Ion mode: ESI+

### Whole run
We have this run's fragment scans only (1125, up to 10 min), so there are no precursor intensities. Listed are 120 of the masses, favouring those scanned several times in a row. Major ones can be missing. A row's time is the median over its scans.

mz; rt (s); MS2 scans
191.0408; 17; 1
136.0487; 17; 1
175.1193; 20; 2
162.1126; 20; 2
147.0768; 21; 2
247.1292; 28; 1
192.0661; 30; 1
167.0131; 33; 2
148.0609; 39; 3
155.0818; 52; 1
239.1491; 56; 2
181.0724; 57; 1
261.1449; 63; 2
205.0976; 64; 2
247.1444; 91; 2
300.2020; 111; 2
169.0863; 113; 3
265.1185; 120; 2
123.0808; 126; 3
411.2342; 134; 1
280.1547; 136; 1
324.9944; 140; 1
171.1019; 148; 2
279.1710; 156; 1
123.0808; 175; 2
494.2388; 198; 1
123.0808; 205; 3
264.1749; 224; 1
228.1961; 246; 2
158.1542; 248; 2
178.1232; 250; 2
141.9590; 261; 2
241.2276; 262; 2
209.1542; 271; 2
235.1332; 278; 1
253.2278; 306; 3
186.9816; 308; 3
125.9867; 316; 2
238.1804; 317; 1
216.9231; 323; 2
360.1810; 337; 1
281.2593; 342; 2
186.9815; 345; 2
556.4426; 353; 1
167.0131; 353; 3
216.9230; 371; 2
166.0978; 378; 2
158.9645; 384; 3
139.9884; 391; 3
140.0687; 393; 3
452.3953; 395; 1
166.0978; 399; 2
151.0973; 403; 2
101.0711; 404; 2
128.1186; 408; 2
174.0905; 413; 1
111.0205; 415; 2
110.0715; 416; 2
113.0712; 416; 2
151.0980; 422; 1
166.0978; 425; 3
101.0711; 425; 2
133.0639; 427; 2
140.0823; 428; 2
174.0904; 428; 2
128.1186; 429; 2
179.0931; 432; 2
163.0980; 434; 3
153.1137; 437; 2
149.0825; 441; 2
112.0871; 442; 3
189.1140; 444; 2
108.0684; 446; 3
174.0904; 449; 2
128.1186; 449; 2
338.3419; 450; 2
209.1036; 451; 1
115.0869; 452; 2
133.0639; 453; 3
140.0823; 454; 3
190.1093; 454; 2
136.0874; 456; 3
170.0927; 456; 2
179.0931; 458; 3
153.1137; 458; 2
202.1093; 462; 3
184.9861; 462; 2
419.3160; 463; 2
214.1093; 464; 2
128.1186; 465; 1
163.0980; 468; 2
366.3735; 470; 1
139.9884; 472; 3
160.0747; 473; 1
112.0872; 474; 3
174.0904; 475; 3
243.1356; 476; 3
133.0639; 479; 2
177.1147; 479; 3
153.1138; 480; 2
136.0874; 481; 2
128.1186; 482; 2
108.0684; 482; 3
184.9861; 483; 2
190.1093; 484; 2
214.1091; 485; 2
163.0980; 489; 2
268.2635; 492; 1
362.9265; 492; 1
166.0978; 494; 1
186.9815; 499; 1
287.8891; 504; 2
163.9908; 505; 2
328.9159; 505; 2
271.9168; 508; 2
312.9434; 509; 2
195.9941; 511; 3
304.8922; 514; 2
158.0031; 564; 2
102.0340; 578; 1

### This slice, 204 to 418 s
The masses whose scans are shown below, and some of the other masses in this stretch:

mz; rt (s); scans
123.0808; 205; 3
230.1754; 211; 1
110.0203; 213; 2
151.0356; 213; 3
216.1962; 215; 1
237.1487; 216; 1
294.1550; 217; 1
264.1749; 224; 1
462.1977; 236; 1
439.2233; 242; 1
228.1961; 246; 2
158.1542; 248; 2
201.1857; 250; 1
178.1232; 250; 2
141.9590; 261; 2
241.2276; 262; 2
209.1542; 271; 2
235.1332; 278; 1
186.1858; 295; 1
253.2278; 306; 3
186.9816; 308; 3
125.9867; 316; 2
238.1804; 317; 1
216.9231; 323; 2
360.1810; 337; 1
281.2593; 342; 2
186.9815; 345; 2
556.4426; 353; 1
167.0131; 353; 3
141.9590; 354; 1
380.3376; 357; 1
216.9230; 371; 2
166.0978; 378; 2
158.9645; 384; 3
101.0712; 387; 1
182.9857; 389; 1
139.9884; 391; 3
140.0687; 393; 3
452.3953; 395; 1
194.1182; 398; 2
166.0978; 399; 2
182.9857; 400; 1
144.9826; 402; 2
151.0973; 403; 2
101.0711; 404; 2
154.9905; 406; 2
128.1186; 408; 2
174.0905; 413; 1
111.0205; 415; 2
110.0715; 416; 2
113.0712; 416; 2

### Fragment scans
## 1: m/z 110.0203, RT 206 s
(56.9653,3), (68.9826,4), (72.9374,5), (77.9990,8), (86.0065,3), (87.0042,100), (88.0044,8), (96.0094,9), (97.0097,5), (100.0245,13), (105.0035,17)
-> Likely inorganic or metal-containing ion. Estimated probability 0.91.

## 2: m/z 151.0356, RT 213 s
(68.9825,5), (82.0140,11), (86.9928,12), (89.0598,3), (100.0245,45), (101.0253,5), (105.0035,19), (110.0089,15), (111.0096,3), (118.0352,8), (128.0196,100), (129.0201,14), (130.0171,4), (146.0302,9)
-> Probably not a sample metabolite as such: magnesium adduct ion, MgC5H7N2O2+. Estimated probability 0.79.

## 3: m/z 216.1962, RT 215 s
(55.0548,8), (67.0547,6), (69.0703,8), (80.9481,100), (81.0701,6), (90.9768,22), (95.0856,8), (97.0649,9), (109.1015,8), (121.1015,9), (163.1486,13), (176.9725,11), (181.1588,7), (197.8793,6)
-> Ion formula C12H26NO2+; adduct and structure open. Much of the strong signal is not assigned to this ion.

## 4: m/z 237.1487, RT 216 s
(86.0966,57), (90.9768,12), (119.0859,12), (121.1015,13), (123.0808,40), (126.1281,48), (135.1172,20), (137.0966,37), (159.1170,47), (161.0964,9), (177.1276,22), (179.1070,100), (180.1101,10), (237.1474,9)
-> Neutral losses: C2H4O2 to 177.1276. Small ions: 159.1170 C12H15+, 137.0966 C9H13O+, 135.1172 C10H15+, 126.1281 C8H16N+, 123.0808 C8H11O+, 121.1015 C9H13+, 119.0859 C9H11+, 86.0966 C5H12N+. Commonly read as 86.0966 (leucine or isoleucine immonium), though other structures fit. Formula: undetermined. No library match.

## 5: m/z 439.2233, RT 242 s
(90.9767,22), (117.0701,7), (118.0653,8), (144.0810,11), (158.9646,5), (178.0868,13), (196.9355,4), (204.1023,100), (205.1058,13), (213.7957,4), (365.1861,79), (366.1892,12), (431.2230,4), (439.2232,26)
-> Small ions: 144.0810 C10H10N+, 118.0653 C8H8N+, 117.0701 C9H9+. Candidate ion formulas, none certain: C25H31N2O5+, score 0.39. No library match.

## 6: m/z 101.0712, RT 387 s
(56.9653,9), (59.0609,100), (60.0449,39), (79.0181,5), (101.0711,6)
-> Tentative composition C4H9N2O+. Estimated probability 0.88.
Fragment ions:
- 59.0609: C2H7N2+ (C2H2O lost)
- 60.0449: C2H6NO+ (C2H3N lost)
- 101.0711: C4H9N2O+ (precursor)

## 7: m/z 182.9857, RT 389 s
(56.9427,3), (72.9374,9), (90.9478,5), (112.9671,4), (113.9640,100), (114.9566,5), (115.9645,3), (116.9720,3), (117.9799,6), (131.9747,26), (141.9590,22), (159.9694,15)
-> Likely inorganic or metal-containing ion. Estimated probability 0.80.

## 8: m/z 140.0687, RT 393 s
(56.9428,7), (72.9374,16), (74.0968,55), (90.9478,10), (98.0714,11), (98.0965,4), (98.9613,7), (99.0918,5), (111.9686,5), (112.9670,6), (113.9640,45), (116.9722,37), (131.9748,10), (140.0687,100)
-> Small ions: 98.0714 C4H8N3+. Formula: undetermined. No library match.

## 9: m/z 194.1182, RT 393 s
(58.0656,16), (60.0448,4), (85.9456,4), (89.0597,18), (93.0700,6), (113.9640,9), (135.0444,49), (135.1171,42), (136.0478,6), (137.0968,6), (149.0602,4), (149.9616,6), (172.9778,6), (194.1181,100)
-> Tentative composition C11H16NO2+. Estimated probability 0.80.
Fragment ions:
- 58.0656: C3H8N+ (C8H8O2 lost)
- 60.0448: C2H6NO+ (C9H10O lost)
- 93.0700: C7H9+ (C4H7NO2 lost)
- 135.0444: C8H7O2+ (C3H9N lost)
- 135.1171: C10H15+ (CHNO2 lost)
- 137.0968: C9H13O+ (C2H3NO lost)
- 149.0602: C9H9O2+ (C2H7N lost)
- 194.1181: C11H16NO2+ (precursor)

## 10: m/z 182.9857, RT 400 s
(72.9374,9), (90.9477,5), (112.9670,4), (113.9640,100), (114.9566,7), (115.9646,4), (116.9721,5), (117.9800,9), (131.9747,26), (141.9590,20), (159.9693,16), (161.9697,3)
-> Likely inorganic or metal-containing ion. Estimated probability 0.80.

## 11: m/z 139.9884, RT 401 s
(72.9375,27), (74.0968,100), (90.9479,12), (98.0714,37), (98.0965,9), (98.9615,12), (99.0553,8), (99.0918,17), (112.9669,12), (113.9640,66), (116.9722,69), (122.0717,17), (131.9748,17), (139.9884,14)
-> Likely inorganic or metal-containing ion. A better scan would help confirm this. Estimated probability 0.78.

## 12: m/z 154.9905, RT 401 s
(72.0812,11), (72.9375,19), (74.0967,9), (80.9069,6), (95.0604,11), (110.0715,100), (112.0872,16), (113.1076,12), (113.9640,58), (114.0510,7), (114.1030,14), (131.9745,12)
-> Probably not a sample metabolite as such: iron adduct ion, FeC4H7N2O+. A better scan would help confirm this. Estimated probability 0.93.

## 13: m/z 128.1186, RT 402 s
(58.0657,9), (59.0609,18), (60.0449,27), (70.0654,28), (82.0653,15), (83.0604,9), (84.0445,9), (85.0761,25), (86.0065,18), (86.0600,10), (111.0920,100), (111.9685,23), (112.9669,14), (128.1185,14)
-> Likely formula C6H13N3 ([M+H]+, ion C6H14N3+). Estimated probability 0.78.
Fragment ions:
- 58.0657: C3H8N+ (C3H6N2 lost)
- 59.0609: C2H7N2+ (C4H7N lost)
- 70.0654: C4H8N+ (C2H6N2 lost)
- 82.0653: C5H8N+ (CH6N2 lost)
- 83.0604: C4H7N2+ (C2H7N lost)
- 85.0761: C4H9N2+ (C2H5N lost)
- 111.0920: C6H11N2+ (NH3 lost)
- 128.1185: C6H14N3+ (precursor)

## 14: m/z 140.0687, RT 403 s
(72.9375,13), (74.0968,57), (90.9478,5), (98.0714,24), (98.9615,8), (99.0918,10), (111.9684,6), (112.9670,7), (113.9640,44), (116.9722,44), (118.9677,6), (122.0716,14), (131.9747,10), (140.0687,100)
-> Small ions: 98.0714 C4H8N3+. Formula: undetermined. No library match.

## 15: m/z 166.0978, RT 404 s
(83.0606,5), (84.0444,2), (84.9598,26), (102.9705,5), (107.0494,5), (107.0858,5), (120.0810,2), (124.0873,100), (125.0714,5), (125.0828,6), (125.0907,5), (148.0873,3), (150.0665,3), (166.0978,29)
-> Likely formula C8H11N3O ([M+H]+, ion C8H12N3O+). Estimated probability 0.85.
Candidates for C8H11N3O [M+H]+, with the chance of each:
- N-(2,5-dimethylpyrimidin-4-yl)acetamide, CC(=O)Nc1nc(C)ncc1C (in silico) (9%)
- CC(=O)Nc1cnc(C)nc1C (in silico) (4%)
- CC(=O)Nc1nc(C)cnc1C (in silico) (4%)
- something else (83%)
Fragment ions:
- 83.0606: C4H7N2+ (C4H5NO lost)
- 107.0494: C7H7O+ (CH5N3 lost)
- 124.0873: C6H10N3+ (C2H2O lost)
- 125.0714: C6H9N2O+ (C2H3N lost)
- 166.0978: C8H12N3O+ (precursor)

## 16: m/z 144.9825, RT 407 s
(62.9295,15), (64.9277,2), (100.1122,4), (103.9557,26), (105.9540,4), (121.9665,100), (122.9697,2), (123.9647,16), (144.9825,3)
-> Likely inorganic or metal-containing ion. Estimated probability 0.80.

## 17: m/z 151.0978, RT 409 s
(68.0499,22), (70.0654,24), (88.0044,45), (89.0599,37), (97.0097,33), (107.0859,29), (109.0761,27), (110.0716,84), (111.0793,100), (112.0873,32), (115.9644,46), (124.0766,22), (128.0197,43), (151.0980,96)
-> Tentative composition C7H11N4+. A better scan would help confirm this. Estimated probability 0.90.
Fragment ions:
- 68.0499: C4H6N+ (C3H5N3 lost)
- 70.0654: C4H8N+ (C3H3N3 lost)
- 109.0761: C6H9N2+ (CH2N2 lost)
- 110.0716: C5H8N3+ (C2H3N lost)
- 112.0873: C5H10N3+ (C2HN lost)
- 151.0980: C7H11N4+ (precursor)

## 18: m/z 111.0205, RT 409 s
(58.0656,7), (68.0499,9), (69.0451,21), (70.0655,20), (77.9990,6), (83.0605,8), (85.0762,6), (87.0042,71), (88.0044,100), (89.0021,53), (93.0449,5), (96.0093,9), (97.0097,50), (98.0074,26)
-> Formula: undetermined. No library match.

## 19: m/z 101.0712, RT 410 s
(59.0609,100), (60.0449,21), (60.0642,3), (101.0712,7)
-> Likely formula C4H8N2O ([M+H]+, ion C4H9N2O+). Estimated probability 0.79.
Candidates for C4H8N2O [M+H]+, with the chance of each:
- N-(1-aminoethenyl)acetamide, C=C(N)NC(C)=O (19%)
- N-(methyliminomethyl)acetamide, CN=CNC(C)=O (7%)
- something else (74%)
Fragment ions:
- 59.0609: C2H7N2+ (C2H2O lost)
- 60.0449: C2H6NO+ (C2H3N lost)
- 101.0712: C4H9N2O+ (precursor)

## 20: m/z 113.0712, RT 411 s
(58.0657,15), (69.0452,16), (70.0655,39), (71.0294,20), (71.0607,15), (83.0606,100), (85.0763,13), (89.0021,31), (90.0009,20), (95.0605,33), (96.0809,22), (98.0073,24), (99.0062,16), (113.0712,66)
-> Likely formula C5H8N2O ([M+H]+, ion C5H9N2O+). Estimated probability 0.88.
Fragment ions:
- 58.0657: C3H8N+ (C2HNO lost)
- 69.0452: C3H5N2+ (C2H4O lost)
- 70.0655: C4H8N+ (HNCO lost)
- 71.0607: C3H7N2+ (C2H2O lost)
- 83.0606: C4H7N2+ (CH2O lost)
- 85.0763: C4H9N2+ (CO lost)
- 95.0605: C5H7N2+ (H2O lost)
- 113.0712: C5H9N2O+ (precursor)

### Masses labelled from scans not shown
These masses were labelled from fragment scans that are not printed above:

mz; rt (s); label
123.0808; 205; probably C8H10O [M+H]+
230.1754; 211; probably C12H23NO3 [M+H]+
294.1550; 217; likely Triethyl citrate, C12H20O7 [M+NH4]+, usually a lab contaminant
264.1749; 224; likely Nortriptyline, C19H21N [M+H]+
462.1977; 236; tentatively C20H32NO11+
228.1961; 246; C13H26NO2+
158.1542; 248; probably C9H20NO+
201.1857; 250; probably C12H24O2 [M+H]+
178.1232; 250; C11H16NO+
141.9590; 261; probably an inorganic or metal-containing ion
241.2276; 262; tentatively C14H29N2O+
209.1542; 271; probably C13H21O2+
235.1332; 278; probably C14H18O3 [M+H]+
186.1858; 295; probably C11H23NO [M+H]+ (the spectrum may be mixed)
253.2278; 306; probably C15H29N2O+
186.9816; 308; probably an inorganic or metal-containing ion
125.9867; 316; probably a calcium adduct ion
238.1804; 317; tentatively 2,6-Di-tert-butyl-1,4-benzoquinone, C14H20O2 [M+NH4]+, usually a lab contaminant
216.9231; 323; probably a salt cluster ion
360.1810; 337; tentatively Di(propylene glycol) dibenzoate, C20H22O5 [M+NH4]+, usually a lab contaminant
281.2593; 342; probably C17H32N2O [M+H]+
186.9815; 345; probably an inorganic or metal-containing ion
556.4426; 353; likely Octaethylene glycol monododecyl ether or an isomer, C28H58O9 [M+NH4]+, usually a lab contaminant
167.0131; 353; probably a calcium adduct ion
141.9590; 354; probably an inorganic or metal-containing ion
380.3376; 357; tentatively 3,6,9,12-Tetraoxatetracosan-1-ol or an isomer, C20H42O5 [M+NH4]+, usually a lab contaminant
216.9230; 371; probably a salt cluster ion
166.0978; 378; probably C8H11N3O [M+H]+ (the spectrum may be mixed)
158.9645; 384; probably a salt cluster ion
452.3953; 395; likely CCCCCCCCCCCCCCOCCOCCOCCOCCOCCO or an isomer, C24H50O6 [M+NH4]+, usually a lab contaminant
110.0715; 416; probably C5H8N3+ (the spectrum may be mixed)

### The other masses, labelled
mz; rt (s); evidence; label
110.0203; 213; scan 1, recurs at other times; probably an inorganic or metal-containing ion (perhaps background, or a peak's tail)
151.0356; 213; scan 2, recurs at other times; probably a magnesium adduct ion (perhaps background, or a peak's tail)
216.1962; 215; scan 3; probably C12H26NO2+ (the spectrum may be mixed)
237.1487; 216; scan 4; unknown
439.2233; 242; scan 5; unknown
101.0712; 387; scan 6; tentatively C4H9N2O+
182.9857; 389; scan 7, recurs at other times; probably an inorganic or metal-containing ion (perhaps background, or a peak's tail)
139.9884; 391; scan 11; probably an inorganic or metal-containing ion
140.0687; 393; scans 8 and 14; unknown
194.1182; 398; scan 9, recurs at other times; tentatively C11H16NO2+ (perhaps background, or a peak's tail)
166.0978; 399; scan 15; probably C8H11N3O [M+H]+
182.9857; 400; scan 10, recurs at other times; probably an inorganic or metal-containing ion (perhaps background, or a peak's tail)
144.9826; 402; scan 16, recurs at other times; probably an inorganic or metal-containing ion (perhaps background, or a peak's tail)
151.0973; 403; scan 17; tentatively C7H11N4+
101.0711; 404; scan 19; probably C4H8N2O [M+H]+
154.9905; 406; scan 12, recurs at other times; probably an iron adduct ion (perhaps background, or a peak's tail)
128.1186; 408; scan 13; probably C6H13N3 [M+H]+
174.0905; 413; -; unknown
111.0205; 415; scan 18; unknown
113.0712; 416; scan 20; probably C5H8N2O [M+H]+